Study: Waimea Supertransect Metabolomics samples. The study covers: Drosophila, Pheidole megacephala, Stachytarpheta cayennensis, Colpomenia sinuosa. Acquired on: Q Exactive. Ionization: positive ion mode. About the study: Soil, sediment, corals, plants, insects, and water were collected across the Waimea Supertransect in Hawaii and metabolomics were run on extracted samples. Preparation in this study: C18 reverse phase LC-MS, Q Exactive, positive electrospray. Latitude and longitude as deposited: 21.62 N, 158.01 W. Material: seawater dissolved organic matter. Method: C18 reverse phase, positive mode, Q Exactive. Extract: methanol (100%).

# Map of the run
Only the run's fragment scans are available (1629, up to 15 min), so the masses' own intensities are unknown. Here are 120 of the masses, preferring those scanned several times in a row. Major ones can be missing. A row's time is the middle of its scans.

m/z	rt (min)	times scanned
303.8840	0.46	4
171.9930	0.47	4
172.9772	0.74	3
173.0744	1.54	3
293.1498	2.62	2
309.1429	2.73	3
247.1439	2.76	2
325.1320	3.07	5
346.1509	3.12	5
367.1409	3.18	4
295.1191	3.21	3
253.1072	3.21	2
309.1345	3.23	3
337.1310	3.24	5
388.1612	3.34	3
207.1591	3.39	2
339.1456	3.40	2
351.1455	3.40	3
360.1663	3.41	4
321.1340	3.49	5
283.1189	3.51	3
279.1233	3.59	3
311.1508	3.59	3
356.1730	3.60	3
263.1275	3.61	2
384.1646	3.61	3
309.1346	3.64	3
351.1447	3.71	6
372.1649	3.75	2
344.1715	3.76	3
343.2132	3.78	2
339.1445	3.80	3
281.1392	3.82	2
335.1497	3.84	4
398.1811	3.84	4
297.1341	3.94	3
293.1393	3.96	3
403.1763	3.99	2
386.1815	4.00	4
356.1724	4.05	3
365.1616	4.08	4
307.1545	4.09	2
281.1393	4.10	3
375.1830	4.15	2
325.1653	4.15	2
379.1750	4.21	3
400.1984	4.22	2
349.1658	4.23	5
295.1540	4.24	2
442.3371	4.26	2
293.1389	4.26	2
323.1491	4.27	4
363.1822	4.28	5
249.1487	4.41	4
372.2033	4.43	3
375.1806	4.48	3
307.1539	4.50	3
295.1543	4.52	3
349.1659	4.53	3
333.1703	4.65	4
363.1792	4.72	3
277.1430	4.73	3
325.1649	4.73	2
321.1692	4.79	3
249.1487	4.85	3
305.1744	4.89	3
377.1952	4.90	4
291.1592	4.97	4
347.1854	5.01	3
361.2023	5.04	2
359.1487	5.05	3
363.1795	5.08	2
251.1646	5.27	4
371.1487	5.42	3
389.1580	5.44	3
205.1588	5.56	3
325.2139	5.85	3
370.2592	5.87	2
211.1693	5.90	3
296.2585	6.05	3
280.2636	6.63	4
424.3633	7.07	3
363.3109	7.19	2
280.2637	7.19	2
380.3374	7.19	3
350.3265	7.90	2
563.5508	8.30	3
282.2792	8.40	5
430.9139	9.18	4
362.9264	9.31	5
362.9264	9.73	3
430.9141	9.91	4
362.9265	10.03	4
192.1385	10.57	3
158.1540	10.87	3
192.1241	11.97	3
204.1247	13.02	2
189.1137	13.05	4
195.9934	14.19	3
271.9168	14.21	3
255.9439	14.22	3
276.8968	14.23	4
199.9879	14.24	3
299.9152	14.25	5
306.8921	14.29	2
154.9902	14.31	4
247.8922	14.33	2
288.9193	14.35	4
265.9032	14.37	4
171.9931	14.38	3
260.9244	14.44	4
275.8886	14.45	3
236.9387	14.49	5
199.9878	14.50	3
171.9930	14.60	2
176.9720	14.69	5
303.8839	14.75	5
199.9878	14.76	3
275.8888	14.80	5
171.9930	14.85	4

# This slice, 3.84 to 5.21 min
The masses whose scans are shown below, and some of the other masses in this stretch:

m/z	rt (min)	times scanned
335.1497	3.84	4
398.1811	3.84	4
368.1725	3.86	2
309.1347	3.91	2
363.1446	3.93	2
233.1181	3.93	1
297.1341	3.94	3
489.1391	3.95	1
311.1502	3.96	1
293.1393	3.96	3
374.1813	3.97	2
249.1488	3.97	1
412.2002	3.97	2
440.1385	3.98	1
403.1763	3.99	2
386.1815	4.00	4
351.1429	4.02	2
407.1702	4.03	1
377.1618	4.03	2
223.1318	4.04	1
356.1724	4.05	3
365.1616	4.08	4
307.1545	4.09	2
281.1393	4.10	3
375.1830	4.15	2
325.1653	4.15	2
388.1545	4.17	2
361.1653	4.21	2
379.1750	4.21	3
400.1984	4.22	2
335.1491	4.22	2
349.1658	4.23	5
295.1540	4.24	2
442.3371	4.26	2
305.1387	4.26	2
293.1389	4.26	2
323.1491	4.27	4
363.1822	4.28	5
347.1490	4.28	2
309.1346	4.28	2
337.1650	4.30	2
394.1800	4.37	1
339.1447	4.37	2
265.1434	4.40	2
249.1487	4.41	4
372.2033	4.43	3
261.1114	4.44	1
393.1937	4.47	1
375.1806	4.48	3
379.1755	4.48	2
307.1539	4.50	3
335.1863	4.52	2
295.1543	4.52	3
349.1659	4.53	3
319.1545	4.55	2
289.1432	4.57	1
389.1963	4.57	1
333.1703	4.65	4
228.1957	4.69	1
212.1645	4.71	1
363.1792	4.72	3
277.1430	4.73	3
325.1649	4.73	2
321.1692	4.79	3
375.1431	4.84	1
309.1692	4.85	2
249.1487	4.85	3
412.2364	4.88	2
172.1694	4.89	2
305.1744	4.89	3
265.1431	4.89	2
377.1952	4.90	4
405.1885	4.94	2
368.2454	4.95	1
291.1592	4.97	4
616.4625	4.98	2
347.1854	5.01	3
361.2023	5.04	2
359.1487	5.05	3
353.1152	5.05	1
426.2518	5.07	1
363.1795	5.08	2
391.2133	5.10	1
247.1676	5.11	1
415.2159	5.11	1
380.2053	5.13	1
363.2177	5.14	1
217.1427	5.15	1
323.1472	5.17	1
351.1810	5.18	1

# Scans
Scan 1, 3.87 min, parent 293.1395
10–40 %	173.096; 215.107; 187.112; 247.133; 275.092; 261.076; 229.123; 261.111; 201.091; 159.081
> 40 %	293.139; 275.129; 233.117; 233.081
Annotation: Composition C16H21O5+; not identified further. Confidence 0.99.
Peak formulas, by exact mass:
- 159.081 = C11H11O+ (loss of C5H10O4)
- 173.096 = C12H13O+ (loss of C4H8O4)
- 187.112 = C13H15O+ (loss of C3H6O4)
- 201.091 = C13H13O2+ (loss of C3H8O3)
- 215.107 = C14H15O2+ (loss of C2H6O3)
- 229.123 = C15H17O2+ (loss of CH2O2 + H2O)
- 233.081 = C13H13O4+ (loss of C3H8O)
- 233.117 = C14H17O3+ (loss of C2H4O2)
- 247.133 = C15H19O3+ (loss of CH2O2)
- 275.129 = C16H19O4+ (loss of H2O)
- 293.139 = C16H21O5+ (precursor)

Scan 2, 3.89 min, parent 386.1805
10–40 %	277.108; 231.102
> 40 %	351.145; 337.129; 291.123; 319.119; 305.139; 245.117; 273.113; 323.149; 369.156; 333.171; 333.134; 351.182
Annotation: Likely formula C18H24O8 ([M+NH4]+, ion C18H28NO8+). Confidence 0.95.
Peak formulas, by exact mass:
- 245.117 = C15H17O3+
- 273.113 = C16H17O4+
- 277.108 = C15H17O5+
- 291.123 = C16H19O5+
- 305.139 = C17H21O5+
- 319.119 = C17H19O6+
- 323.149 = C17H23O6+ (loss of CH5NO2)
- 333.134 = C18H21O6+ (loss of 2 H2O + NH3)
- 337.129 = C17H21O7+
- 351.145 = C18H23O7+ (loss of H2O + NH3)
- 369.156 = C18H25O8+ (loss of NH3)

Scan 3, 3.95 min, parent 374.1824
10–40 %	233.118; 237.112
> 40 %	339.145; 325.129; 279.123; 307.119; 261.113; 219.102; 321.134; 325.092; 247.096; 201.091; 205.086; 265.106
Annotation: Likely formula C17H24O8 ([M+NH4]+, ion C17H28NO8+). Confidence 0.97.
Peak formulas, by exact mass:
- 201.091 = C13H13O2+
- 205.086 = C12H13O3+
- 233.118 = C14H17O3+
- 237.112 = C13H17O4+ (loss of C4H11NO4)
- 247.096 = C14H15O4+
- 261.113 = C15H17O4+
- 279.123 = C15H19O5+
- 307.119 = C16H19O6+
- 321.134 = C17H21O6+ (loss of 2 H2O + NH3)
- 325.129 = C16H21O7+
- 339.145 = C17H23O7+ (loss of H2O + NH3)

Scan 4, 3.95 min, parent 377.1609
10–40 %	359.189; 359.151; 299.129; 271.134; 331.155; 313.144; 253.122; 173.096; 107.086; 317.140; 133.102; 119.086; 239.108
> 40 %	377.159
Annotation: Composition C20H25O7+; not identified further. Confidence 1.00.
Peak formulas, by exact mass:
- 107.086 = C8H11+
- 119.086 = C9H11+
- 133.102 = C10H13+
- 173.096 = C12H13O+
- 239.108 = C16H15O2+ (loss of C4H10O5)
- 253.122 = C17H17O2+ (loss of C3H8O5)
- 271.134 = C17H19O3+ (loss of C3H6O4)
- 299.129 = C18H19O4+ (loss of C2H6O3)
- 313.144 = C19H21O4+ (loss of CH2O2 + H2O)
- 317.140 = C18H21O5+ (loss of C2H4O2)
- 331.155 = C19H23O5+ (loss of CH2O2)
- 359.151 = C20H23O6+ (loss of H2O)
- 377.159 = C20H25O7+ (precursor)

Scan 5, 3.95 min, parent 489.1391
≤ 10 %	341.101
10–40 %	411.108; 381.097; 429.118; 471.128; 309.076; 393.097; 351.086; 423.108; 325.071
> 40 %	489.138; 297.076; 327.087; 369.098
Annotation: Composition C24H25O11+; not identified further. Confidence 1.00. Class: Flavonoids.
Peak formulas, by exact mass:
- 297.076 = C17H13O5+ (loss of C7H12O6)
- 309.076 = C18H13O5+ (loss of C6H12O6)
- 325.071 = C18H13O6+ (loss of C6H12O5)
- 327.087 = C18H15O6+ (loss of C6H10O5)
- 351.086 = C20H15O6+ (loss of C4H10O5)
- 369.098 = C20H17O7+ (loss of C4H8O4)
- 381.097 = C21H17O7+ (loss of C3H8O4)
- 393.097 = C22H17O7+
- 411.108 = C22H19O8+ (loss of C2H6O3)
- 423.108 = C23H19O8+
- 429.118 = C22H21O9+ (loss of C2H4O2)
- 471.128 = C24H23O10+ (loss of H2O)
- 489.138 = C24H25O11+ (precursor)

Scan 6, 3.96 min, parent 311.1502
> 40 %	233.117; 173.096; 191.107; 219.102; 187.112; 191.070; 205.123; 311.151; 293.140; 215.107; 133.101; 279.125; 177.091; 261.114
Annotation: Composition C16H23O6+; not identified further. Confidence 1.00.
Peak formulas, by exact mass:
- 133.101 = C10H13+ (loss of C6H10O6)
- 173.096 = C12H13O+ (loss of C4H10O5)
- 177.091 = C11H13O2+ (loss of C5H10O4)
- 187.112 = C13H15O+ (loss of C3H8O5)
- 191.070 = C11H11O3+ (loss of C5H12O3)
- 191.107 = C12H15O2+ (loss of C4H8O4)
- 205.123 = C13H17O2+ (loss of C3H6O4)
- 215.107 = C14H15O2+
- 219.102 = C13H15O3+ (loss of C3H8O3)
- 233.117 = C14H17O3+ (loss of C2H6O3)
- 261.114 = C15H17O4+
- 279.125 = C15H19O5+ (loss of CH4O)
- 293.140 = C16H21O5+ (loss of H2O)
- 311.151 = C16H23O6+ (precursor)

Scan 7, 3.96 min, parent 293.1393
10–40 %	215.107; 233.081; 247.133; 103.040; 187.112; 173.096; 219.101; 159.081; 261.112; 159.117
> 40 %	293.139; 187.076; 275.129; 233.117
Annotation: Composition C16H21O5+; not identified further. Confidence 0.99.
Peak formulas, by exact mass:
- 103.040 = C4H7O3+ (loss of C12H14O2)
- 159.081 = C11H11O+ (loss of C5H10O4)
- 159.117 = C12H15+ (loss of C4H6O5)
- 173.096 = C12H13O+ (loss of C4H8O4)
- 187.076 = C12H11O2+ (loss of C4H10O3)
- 187.112 = C13H15O+ (loss of C3H6O4)
- 215.107 = C14H15O2+ (loss of C2H6O3)
- 219.101 = C13H15O3+ (loss of C3H6O2)
- 233.081 = C13H13O4+ (loss of C3H8O)
- 233.117 = C14H17O3+ (loss of C2H4O2)
- 247.133 = C15H19O3+ (loss of CH2O2)
- 275.129 = C16H19O4+ (loss of H2O)
- 293.139 = C16H21O5+ (precursor)

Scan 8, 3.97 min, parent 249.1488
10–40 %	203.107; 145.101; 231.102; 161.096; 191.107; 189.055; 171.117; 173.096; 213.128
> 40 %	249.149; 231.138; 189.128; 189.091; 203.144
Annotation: Composition C15H21O3+; not identified further. Confidence 1.00.
Peak formulas, by exact mass:
- 145.101 = C11H13+ (loss of C4H8O3)
- 161.096 = C11H13O+ (loss of C4H8O2)
- 171.117 = C13H15+ (loss of C2H6O3)
- 173.096 = C12H13O+ (loss of C3H8O2)
- 189.091 = C12H13O2+ (loss of C3H8O)
- 189.128 = C13H17O+ (loss of C2H4O2)
- 191.107 = C12H15O2+ (loss of C3H6O)
- 203.107 = C13H15O2+ (loss of C2H6O)
- 203.144 = C14H19O+ (loss of CH2O2)
- 213.128 = C15H17O+ (loss of 2 H2O)
- 231.138 = C15H19O2+ (loss of H2O)
- 249.149 = C15H21O3+ (precursor)

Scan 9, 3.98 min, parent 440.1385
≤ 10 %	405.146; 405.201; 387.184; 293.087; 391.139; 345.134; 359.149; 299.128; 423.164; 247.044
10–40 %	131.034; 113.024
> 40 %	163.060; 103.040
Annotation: Likely formula C16H22O13 ([M+NH4]+, ion C16H26NO13+). Confidence 0.87.
Peak formulas, by exact mass:
- 103.040 = C4H7O3+
- 113.024 = C5H5O3+
- 131.034 = C5H7O4+
- 163.060 = C6H11O5+
- 293.087 = C11H17O9+ (loss of C5H9NO4)

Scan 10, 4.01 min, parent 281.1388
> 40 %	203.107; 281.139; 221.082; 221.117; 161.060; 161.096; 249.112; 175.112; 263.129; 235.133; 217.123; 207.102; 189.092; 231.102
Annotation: Composition C15H21O5+; not identified further. Confidence 1.00.
Peak formulas, by exact mass:
- 161.060 = C10H9O2+ (loss of C5H12O3)
- 161.096 = C11H13O+ (loss of C4H8O4)
- 175.112 = C12H15O+ (loss of C3H6O4)
- 189.092 = C12H13O2+ (loss of C3H8O3)
- 203.107 = C13H15O2+ (loss of C2H6O3)
- 207.102 = C12H15O3+ (loss of C3H6O2)
- 217.123 = C14H17O2+ (loss of CH2O2 + H2O)
- 221.082 = C12H13O4+ (loss of C3H8O)
- 221.117 = C13H17O3+ (loss of C2H4O2)
- 231.102 = C14H15O3+
- 235.133 = C14H19O3+ (loss of CH2O2)
- 249.112 = C14H17O4+ (loss of CH4O)
- 263.129 = C15H19O4+ (loss of H2O)
- 281.139 = C15H21O5+ (precursor)

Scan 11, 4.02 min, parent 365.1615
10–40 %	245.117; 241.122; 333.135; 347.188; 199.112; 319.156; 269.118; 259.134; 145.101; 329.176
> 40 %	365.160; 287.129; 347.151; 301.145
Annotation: Likely formula C19H24O7 ([M+H]+, ion C19H25O7+). Confidence 0.90.
Peak formulas, by exact mass:
- 145.101 = C11H13+
- 199.112 = C14H15O+ (loss of C5H10O6)
- 241.122 = C16H17O2+ (loss of C3H8O5)
- 245.117 = C15H17O3+ (loss of C4H8O4)
- 259.134 = C16H19O3+ (loss of C3H6O4)
- 269.118 = C17H17O3+
- 287.129 = C17H19O4+ (loss of C2H6O3)
- 301.145 = C18H21O4+ (loss of CH2O2 + H2O)
- 319.156 = C18H23O5+ (loss of CH2O2)
- 333.135 = C18H21O6+ (loss of CH4O)
- 347.151 = C19H23O6+ (loss of H2O)
- 365.160 = C19H25O7+ (precursor)

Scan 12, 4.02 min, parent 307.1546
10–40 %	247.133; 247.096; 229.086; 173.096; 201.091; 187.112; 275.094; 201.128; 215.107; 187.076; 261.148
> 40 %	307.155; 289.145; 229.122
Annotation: Composition C17H23O5+; not identified further. Confidence 0.99.
Peak formulas, by exact mass:
- 173.096 = C12H13O+ (loss of C5H10O4)
- 187.076 = C12H11O2+ (loss of C5H12O3)
- 187.112 = C13H15O+ (loss of C4H8O4)
- 201.091 = C13H13O2+ (loss of C4H10O3)
- 201.128 = C14H17O+ (loss of C3H6O4)
- 215.107 = C14H15O2+ (loss of C3H8O3)
- 229.086 = C14H13O3+
- 229.122 = C15H17O2+ (loss of C2H6O3)
- 247.133 = C15H19O3+ (loss of C2H4O2)
- 261.148 = C16H21O3+ (loss of CH2O2)
- 289.145 = C17H21O4+ (loss of H2O)
- 307.155 = C17H23O5+ (precursor)

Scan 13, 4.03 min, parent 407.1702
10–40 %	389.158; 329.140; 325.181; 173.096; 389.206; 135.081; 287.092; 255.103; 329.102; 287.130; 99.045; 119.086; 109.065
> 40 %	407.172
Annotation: Likely formula C21H26O8 ([M+H]+, ion C21H27O8+). Confidence 0.83.
Structure candidates for C21H26O8 [M+H]+, most likely first:
- Ailantinol A, COC(=O)C(C)C1CC(=O)OC2CC3C(C)=CC(=O)C(O)C3(C)C3C(=O)OCC213 (0.37)
- COC(=O)CC1C(C)C(=O)OC2CC3C(C)=CC(=O)C(O)C3(C)C3C(=O)OCC213 (0.05)
- something else (0.58)
Peak formulas, by exact mass:
- 99.045 = C5H7O2+
- 109.065 = C7H9O+
- 119.086 = C9H11+
- 135.081 = C9H11O+
- 173.096 = C12H13O+
- 255.103 = C16H15O3+ (loss of C5H12O5)
- 287.092 = C16H15O5+ (loss of C5H12O3)
- 287.130 = C17H19O4+ (loss of C4H8O4)
- 329.102 = C18H17O6+
- 329.140 = C19H21O5+ (loss of C2H6O3)
- 407.172 = C21H27O8+ (precursor)

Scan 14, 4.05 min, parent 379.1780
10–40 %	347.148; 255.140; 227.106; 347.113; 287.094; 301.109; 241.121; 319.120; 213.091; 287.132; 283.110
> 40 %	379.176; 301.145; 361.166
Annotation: Likely formula C20H26O7 ([M+H]+, ion C20H27O7+). Confidence 0.90.
Peak formulas, by exact mass:
- 213.091 = C14H13O2+ (loss of C6H14O5)
- 255.140 = C17H19O2+ (loss of C3H8O5)
- 301.109 = C17H17O5+
- 301.145 = C18H21O4+ (loss of C2H6O3)
- 361.166 = C20H25O6+ (loss of H2O)
- 379.176 = C20H27O7+ (precursor)

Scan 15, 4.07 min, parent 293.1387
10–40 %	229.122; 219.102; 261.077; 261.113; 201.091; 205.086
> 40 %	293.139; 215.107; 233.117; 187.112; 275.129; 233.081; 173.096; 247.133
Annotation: Composition C16H21O5+; not identified further. Confidence 1.00.
Peak formulas, by exact mass:
- 173.096 = C12H13O+ (loss of C4H8O4)
- 187.112 = C13H15O+ (loss of C3H6O4)
- 201.091 = C13H13O2+ (loss of C3H8O3)
- 205.086 = C12H13O3+ (loss of C4H8O2)
- 215.107 = C14H15O2+ (loss of C2H6O3)
- 219.102 = C13H15O3+ (loss of C3H6O2)
- 229.122 = C15H17O2+ (loss of CH2O2 + H2O)
- 233.081 = C13H13O4+ (loss of C3H8O)
- 233.117 = C14H17O3+ (loss of C2H4O2)
- 247.133 = C15H19O3+ (loss of CH2O2)
- 261.113 = C15H17O4+ (loss of CH4O)
- 275.129 = C16H19O4+ (loss of H2O)
- 293.139 = C16H21O5+ (precursor)

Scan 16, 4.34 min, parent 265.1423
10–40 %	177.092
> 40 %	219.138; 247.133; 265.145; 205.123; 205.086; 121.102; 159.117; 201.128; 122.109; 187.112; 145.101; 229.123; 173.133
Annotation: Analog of Damsin (C=C1C(=O)OC2C1CCC(C)C1CCC(=O)C12C); mass difference +15.9949, +O. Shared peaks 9, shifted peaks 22. Ion C15H21O4+, neutral C15H20O4. The formula is firmer than the structure.
Peak formulas, by exact mass:
- 121.102 = C9H13+ (loss of C6H8O4)
- 145.101 = C11H13+ (loss of C4H8O4)
- 159.117 = C12H15+ (loss of C3H6O4)
- 177.092 = C11H13O2+ (loss of C4H8O2)
- 187.112 = C13H15O+ (loss of C2H6O3)
- 201.128 = C14H17O+ (loss of CH2O2 + H2O)
- 205.086 = C12H13O3+ (loss of C3H8O)
- 205.123 = C13H17O2+ (loss of C2H4O2)
- 219.138 = C14H19O2+ (loss of CH2O2)
- 229.123 = C15H17O2+ (loss of 2 H2O)
- 247.133 = C15H19O3+ (loss of H2O)
- 265.145 = C15H21O4+ (precursor)

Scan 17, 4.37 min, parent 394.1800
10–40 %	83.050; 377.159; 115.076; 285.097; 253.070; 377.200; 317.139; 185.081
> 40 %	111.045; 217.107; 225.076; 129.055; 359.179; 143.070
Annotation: By mass alone: 129.055 C6H9O3+, 115.076 C6H11O2+, 111.045 C6H7O2+, 83.050 C5H7O+. Tentative formulas, best first: C19H28N3O4S+ 0.10. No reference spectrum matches.

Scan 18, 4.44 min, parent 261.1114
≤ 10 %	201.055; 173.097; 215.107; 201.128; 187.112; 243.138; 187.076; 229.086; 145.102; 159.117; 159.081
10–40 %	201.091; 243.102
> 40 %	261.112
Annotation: Composition C15H17O4+; not identified further. May be an in-source fragment. Confidence 0.98.
Peak formulas, by exact mass:
- 145.102 = C11H13+ (loss of C4H4O4)
- 159.081 = C11H11O+ (loss of C4H6O3)
- 159.117 = C12H15+ (loss of C3H2O4)
- 173.097 = C12H13O+ (loss of C3H4O3)
- 187.076 = C12H11O2+ (loss of C3H6O2)
- 187.112 = C13H15O+ (loss of C2H2O3)
- 201.055 = C12H9O3+ (loss of C3H8O)
- 201.091 = C13H13O2+ (loss of C2H4O2)
- 215.107 = C14H15O2+ (loss of CH2O2)
- 229.086 = C14H13O3+ (loss of CH4O)
- 243.102 = C15H15O3+ (loss of H2O)
- 261.112 = C15H17O4+ (precursor)

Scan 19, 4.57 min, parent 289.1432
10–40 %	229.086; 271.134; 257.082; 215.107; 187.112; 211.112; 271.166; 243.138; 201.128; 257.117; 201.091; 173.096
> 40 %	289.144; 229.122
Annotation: Composition C17H21O4+; not identified further. Confidence 1.00.
Peak formulas, by exact mass:
- 173.096 = C12H13O+ (loss of C5H8O3)
- 187.112 = C13H15O+ (loss of C4H6O3)
- 201.091 = C13H13O2+ (loss of C4H8O2)
- 201.128 = C14H17O+ (loss of C3H4O3)
- 211.112 = C15H15O+ (loss of C2H6O3)
- 215.107 = C14H15O2+ (loss of C3H6O2)
- 229.086 = C14H13O3+ (loss of C3H8O)
- 229.122 = C15H17O2+ (loss of C2H4O2)
- 243.138 = C16H19O2+ (loss of CH2O2)
- 257.117 = C16H17O3+ (loss of CH4O)
- 271.134 = C17H19O3+ (loss of H2O)
- 289.144 = C17H21O4+ (precursor)

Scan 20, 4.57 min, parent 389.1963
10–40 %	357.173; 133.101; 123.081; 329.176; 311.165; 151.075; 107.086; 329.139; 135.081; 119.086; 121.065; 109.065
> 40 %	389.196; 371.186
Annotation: Composition C22H29O6+; not identified further. Confidence 1.00.
Peak formulas, by exact mass:
- 107.086 = C8H11+
- 109.065 = C7H9O+
- 119.086 = C9H11+
- 121.065 = C8H9O+
- 123.081 = C8H11O+
- 133.101 = C10H13+
- 135.081 = C9H11O+
- 151.075 = C9H11O2+
- 311.165 = C20H23O3+ (loss of C2H6O3)
- 329.139 = C19H21O5+ (loss of C3H8O)
- 329.176 = C20H25O4+ (loss of C2H4O2)
- 371.186 = C22H27O5+ (loss of H2O)
- 389.196 = C22H29O6+ (precursor)

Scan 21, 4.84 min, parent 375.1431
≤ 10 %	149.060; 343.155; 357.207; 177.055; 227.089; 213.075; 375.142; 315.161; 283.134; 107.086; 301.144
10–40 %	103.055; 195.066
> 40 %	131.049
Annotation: Likely formula C20H22O7 ([M+H]+, ion C20H23O7+). Confidence 0.88.
Peak formulas, by exact mass:
- 103.055 = C8H7+
- 107.086 = C8H11+
- 131.049 = C9H7O+
- 149.060 = C9H9O2+
- 177.055 = C10H9O3+ (loss of C10H14O4)
- 195.066 = C10H11O4+ (loss of C10H12O3)
- 283.134 = C18H19O3+ (loss of C2H4O4)
- 301.144 = C18H21O4+ (loss of C2H2O3)
- 375.142 = C20H23O7+ (precursor)

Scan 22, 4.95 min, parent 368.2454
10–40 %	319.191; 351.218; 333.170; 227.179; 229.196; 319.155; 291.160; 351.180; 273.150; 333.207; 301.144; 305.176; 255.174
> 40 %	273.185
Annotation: Likely formula C20H30O5 ([M+NH4]+, ion C20H34NO5+). Confidence 0.99.
Peak formulas, by exact mass:
- 227.179 = C17H23+
- 229.196 = C17H25+ (loss of C3H9NO5)
- 255.174 = C18H23O+
- 273.150 = C17H21O3+
- 273.185 = C18H25O2+
- 291.160 = C17H23O4+
- 305.176 = C18H25O4+
- 319.191 = C19H27O4+
- 333.207 = C20H29O4+ (loss of H2O + NH3)
- 351.218 = C20H31O5+ (loss of NH3)

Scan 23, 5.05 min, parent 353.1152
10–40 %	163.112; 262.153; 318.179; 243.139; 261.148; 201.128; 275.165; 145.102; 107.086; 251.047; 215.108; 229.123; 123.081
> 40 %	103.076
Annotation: Ion formula probably C17H22O6P+. Confidence 0.72. Class: Organic phosphoric acids and derivatives. This scan alone may not settle the call.
Structure candidates for C17H21O6P [M+H]+, most likely first:
- COCCOCCOP(=O)(Oc1ccccc1)Oc1ccccc1 (in silico) (0.12)
- something else (0.88)
Peak formulas, by exact mass:
- 103.076 = C5H11O2+
- 107.086 = C8H11+
- 123.081 = C8H11O+
- 145.102 = C11H13+
- 163.112 = C11H15O+ (loss of C6H7O5P)
- 201.128 = C14H17O+ (loss of C3H5O5P)
- 215.108 = C14H15O2+ (loss of C3H7O4P)
- 229.123 = C15H17O2+ (loss of C2H5O4P)
- 243.139 = C16H19O2+ (loss of CH3O4P)
- 251.047 = C12H12O4P+ (loss of C5H10O2)
- 261.148 = C16H21O3+ (loss of CHO3P)

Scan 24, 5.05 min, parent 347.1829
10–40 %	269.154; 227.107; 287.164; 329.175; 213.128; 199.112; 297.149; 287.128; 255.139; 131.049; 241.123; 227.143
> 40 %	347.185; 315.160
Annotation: Ion formula probably C20H27O5+. Confidence 0.79.
Peak formulas, by exact mass:
- 131.049 = C9H7O+
- 199.112 = C14H15O+ (loss of C6H12O4)
- 213.128 = C15H17O+ (loss of C5H10O4)
- 227.107 = C15H15O2+ (loss of C5H12O3)
- 227.143 = C16H19O+ (loss of C4H8O4)
- 241.123 = C16H17O2+ (loss of C4H10O3)
- 255.139 = C17H19O2+ (loss of C3H8O3)
- 269.154 = C18H21O2+ (loss of C2H6O3)
- 287.128 = C17H19O4+ (loss of C3H8O)
- 287.164 = C18H23O3+ (loss of C2H4O2)
- 297.149 = C19H21O3+
- 315.160 = C19H23O4+ (loss of CH4O)
- 329.175 = C20H25O4+ (loss of H2O)
- 347.185 = C20H27O5+ (precursor)

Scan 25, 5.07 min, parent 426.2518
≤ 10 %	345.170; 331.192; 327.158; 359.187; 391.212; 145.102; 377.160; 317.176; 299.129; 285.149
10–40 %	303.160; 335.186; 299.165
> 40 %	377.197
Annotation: By mass alone: 145.102 C11H13+. No formula scored well. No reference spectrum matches.

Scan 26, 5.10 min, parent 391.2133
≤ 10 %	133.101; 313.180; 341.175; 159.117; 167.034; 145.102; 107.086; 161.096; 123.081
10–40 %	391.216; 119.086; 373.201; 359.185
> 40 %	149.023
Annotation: Likely formula C22H30O6 ([M+H]+, ion C22H31O6+). Confidence 0.86.
Peak formulas, by exact mass:
- 107.086 = C8H11+
- 119.086 = C9H11+
- 123.081 = C8H11O+
- 133.101 = C10H13+
- 145.102 = C11H13+
- 149.023 = C8H5O3+
- 159.117 = C12H15+
- 161.096 = C11H13O+
- 167.034 = C8H7O4+
- 313.180 = C20H25O3+ (loss of C2H6O3)
- 341.175 = C21H25O4+
- 359.185 = C21H27O5+ (loss of CH4O)
- 373.201 = C22H29O5+ (loss of H2O)
- 391.216 = C22H31O6+ (precursor)

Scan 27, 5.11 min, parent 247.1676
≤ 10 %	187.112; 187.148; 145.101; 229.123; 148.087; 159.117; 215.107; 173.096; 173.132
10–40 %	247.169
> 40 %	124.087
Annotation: Composition C16H23O2+; not identified further.

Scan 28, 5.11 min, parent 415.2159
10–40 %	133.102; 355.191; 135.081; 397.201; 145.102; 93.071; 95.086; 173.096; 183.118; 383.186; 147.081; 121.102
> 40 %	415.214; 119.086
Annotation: By mass alone: 145.102 C11H13+, 133.102 C10H13+, 121.102 C9H13+, 119.086 C9H11+, 95.086 C7H11+, 93.071 C7H9+. No formula scored well. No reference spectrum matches.

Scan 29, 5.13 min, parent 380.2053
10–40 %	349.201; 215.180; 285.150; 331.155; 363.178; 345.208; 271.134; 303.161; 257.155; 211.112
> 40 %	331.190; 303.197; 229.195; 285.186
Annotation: Tentative formulas, best first: C20H30NO6+ 0.49. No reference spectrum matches.

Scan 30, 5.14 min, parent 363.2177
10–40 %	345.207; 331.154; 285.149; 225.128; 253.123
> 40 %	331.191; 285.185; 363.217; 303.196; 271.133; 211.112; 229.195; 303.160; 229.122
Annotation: Likely formula C21H30O5 ([M+H]+, ion C21H31O5+). Confidence 0.79.
Peak formulas, by exact mass:
- 229.122 = C15H17O2+ (loss of C6H14O3)
- 229.195 = C17H25+ (loss of C4H6O5)
- 285.149 = C18H21O3+
- 285.185 = C19H25O2+ (loss of C2H6O3)
- 303.160 = C18H23O4+ (loss of C3H8O)
- 303.196 = C19H27O3+ (loss of C2H4O2)
- 331.191 = C20H27O4+ (loss of CH4O)
- 345.207 = C21H29O4+ (loss of H2O)
- 363.217 = C21H31O5+ (precursor)

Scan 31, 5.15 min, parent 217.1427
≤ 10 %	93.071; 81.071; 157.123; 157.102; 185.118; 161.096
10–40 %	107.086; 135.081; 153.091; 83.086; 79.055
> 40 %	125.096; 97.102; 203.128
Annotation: [M+H]+ of C11H20O4, probably Dimethyl azelate, COC(=O)CCCCCCCC(=O)OC. Confidence 0.70. Class: Fatty Acyls.
Structure candidates for C11H20O4 [M+H]+, most likely first:
- Dimethyl azelate, COC(=O)CCCCCCCC(=O)OC (0.70)
- 10-Methoxy-10-oxodecanoic acid, COC(=O)CCCCCCCCC(=O)O (0.04)
- something else (0.26)
Peak formulas, by exact mass:
- 79.055 = C6H7+
- 81.071 = C6H9+ (loss of C5H12O4)
- 83.086 = C6H11+ (loss of C5H10O4)
- 93.071 = C7H9+
- 97.102 = C7H13+ (loss of C4H8O4)
- 107.086 = C8H11+
- 125.096 = C8H13O+ (loss of C3H8O3)
- 135.081 = C9H11O+
- 153.091 = C9H13O2+
- 157.123 = C9H17O2+ (loss of C2H4O2)
- 185.118 = C10H17O3+ (loss of CH4O)
- 203.128 = C10H19O4+ (loss of CH2)

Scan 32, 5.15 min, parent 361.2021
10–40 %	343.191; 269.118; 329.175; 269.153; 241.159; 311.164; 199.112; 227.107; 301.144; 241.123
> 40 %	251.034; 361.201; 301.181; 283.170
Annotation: Ion formula probably C21H29O5+. Confidence 0.79.
Peak formulas, by exact mass:
- 199.112 = C14H15O+ (loss of C7H14O4)
- 227.107 = C15H15O2+ (loss of C6H14O3)
- 241.123 = C16H17O2+ (loss of C5H12O3)
- 241.159 = C17H21O+ (loss of C4H8O4)
- 283.170 = C19H23O2+ (loss of C2H6O3)
- 301.144 = C18H21O4+ (loss of C3H8O)
- 301.181 = C19H25O3+ (loss of C2H4O2)
- 311.164 = C20H23O3+
- 329.175 = C20H25O4+ (loss of CH4O)
- 343.191 = C21H27O4+ (loss of H2O)
- 361.201 = C21H29O5+ (precursor)

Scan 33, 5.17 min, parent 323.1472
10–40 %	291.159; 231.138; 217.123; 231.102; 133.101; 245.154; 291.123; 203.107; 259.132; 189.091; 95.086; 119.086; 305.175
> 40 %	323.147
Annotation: Ion formula probably C15H24NaO6+. This scan alone may not settle the call. Confidence 0.80.
Peak formulas, by exact mass:
- 95.086 = C7H11+
- 119.086 = C9H11+
- 133.101 = C10H13+ (loss of C5H11NaO6)
- 189.091 = C12H13O2+
- 203.107 = C13H15O2+
- 217.123 = C14H17O2+
- 231.102 = C14H15O3+
- 231.138 = C15H19O2+
- 259.132 = C14H20NaO3+ (loss of CH2O2 + H2O)
- 323.147 = C15H24NaO6+ (precursor)

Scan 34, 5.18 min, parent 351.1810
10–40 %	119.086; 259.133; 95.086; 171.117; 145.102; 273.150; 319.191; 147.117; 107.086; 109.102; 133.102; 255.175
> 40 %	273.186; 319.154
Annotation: Likely formula C19H26O6 ([M+H]+, ion C19H27O6+). This scan alone may not settle the call. Confidence 0.71.
Peak formulas, by exact mass:
- 95.086 = C7H11+
- 107.086 = C8H11+
- 109.102 = C8H13+
- 119.086 = C9H11+
- 133.102 = C10H13+
- 145.102 = C11H13+
- 147.117 = C11H15+
- 171.117 = C13H15+ (loss of C6H12O6)
- 255.175 = C18H23O+ (loss of CH4O5)
- 259.133 = C16H19O3+ (loss of C3H8O3)
- 273.150 = C17H21O3+ (loss of C2H6O3)
- 273.186 = C18H25O2+ (loss of CH2O4)
- 319.154 = C18H23O5+ (loss of CH4O)

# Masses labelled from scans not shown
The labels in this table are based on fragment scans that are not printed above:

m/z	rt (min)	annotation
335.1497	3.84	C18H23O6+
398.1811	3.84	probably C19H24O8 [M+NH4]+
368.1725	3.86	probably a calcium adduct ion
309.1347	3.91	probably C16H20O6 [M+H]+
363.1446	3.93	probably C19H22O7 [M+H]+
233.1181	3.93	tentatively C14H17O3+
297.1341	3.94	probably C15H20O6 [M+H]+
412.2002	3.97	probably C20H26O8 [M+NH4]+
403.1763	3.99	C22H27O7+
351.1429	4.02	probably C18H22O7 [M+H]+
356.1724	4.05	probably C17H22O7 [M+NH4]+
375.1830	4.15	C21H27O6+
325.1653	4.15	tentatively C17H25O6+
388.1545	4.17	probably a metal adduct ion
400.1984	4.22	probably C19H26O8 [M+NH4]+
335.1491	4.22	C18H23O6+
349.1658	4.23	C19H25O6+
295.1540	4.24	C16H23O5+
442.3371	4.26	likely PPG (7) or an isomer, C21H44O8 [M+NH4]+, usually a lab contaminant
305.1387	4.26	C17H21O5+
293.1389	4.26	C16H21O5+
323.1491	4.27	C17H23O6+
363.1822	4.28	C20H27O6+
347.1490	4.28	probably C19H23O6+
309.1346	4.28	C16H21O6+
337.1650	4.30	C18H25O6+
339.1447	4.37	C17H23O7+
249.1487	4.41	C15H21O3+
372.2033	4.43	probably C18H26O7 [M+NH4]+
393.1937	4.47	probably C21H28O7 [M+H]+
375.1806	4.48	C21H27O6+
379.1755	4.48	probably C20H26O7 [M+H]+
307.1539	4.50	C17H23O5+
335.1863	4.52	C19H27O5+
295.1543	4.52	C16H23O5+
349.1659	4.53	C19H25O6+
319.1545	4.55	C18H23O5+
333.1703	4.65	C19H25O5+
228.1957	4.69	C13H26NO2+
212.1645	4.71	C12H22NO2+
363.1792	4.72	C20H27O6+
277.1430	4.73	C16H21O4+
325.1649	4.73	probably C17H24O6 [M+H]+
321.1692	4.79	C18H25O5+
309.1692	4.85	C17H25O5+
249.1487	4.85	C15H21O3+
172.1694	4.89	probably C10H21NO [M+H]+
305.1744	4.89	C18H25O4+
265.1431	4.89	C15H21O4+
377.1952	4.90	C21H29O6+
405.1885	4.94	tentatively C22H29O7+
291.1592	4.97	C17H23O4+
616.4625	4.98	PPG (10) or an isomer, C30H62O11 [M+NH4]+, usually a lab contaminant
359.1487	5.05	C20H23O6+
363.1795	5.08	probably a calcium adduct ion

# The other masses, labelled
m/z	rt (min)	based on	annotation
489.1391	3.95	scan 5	C24H25O11+
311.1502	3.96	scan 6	C16H23O6+
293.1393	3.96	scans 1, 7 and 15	C16H21O5+
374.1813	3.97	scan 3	probably C17H24O8 [M+NH4]+
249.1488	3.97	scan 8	C15H21O3+
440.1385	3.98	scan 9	probably C16H22O13 [M+NH4]+
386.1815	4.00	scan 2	probably C18H24O8 [M+NH4]+
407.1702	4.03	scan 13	probably C21H26O8 [M+H]+
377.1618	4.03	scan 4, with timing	probably [M+H-H2O]+ of the molecule that gives 412.2002 (C20H26O8)
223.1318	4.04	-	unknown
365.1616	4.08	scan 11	probably C19H24O7 [M+H]+
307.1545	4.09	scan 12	C17H23O5+
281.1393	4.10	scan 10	C15H21O5+
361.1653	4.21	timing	probably [M+H-H2O]+ of the molecule that gives 379.1750 (C20H26O7)
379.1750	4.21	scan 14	probably C20H26O7 [M+H]+
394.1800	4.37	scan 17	unknown
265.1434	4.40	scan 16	C15H21O4+
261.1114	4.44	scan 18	probably C15H17O4+
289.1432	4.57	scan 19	C17H21O4+
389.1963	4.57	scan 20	C22H29O6+
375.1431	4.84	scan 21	probably C20H22O7 [M+H]+
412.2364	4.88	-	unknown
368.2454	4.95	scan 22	probably C20H30O5 [M+NH4]+
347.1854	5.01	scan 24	tentatively C20H27O5+
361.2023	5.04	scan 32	tentatively C21H29O5+
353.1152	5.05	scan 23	tentatively C17H22O6P+
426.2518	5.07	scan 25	unknown
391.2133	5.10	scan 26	probably C22H30O6 [M+H]+
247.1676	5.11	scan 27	probably C16H23O2+
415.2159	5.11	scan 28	unknown
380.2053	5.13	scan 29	unknown
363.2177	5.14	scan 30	probably C21H30O5 [M+H]+
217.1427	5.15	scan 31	likely Dimethyl azelate, C11H20O4 [M+H]+
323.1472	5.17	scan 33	tentatively C15H24NaO6+
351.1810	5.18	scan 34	probably C19H26O6 [M+H]+

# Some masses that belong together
- At 3.97 min, 2 masses probably come from one molecule, C20H26O8: 412.2002 [M+NH4]+ and 377.1618 [M+H-H2O]+.
- At 4.21 min, 2 masses probably come from one molecule, C20H26O7: 379.1750 [M+H]+ and 361.1653 [M+H-H2O]+.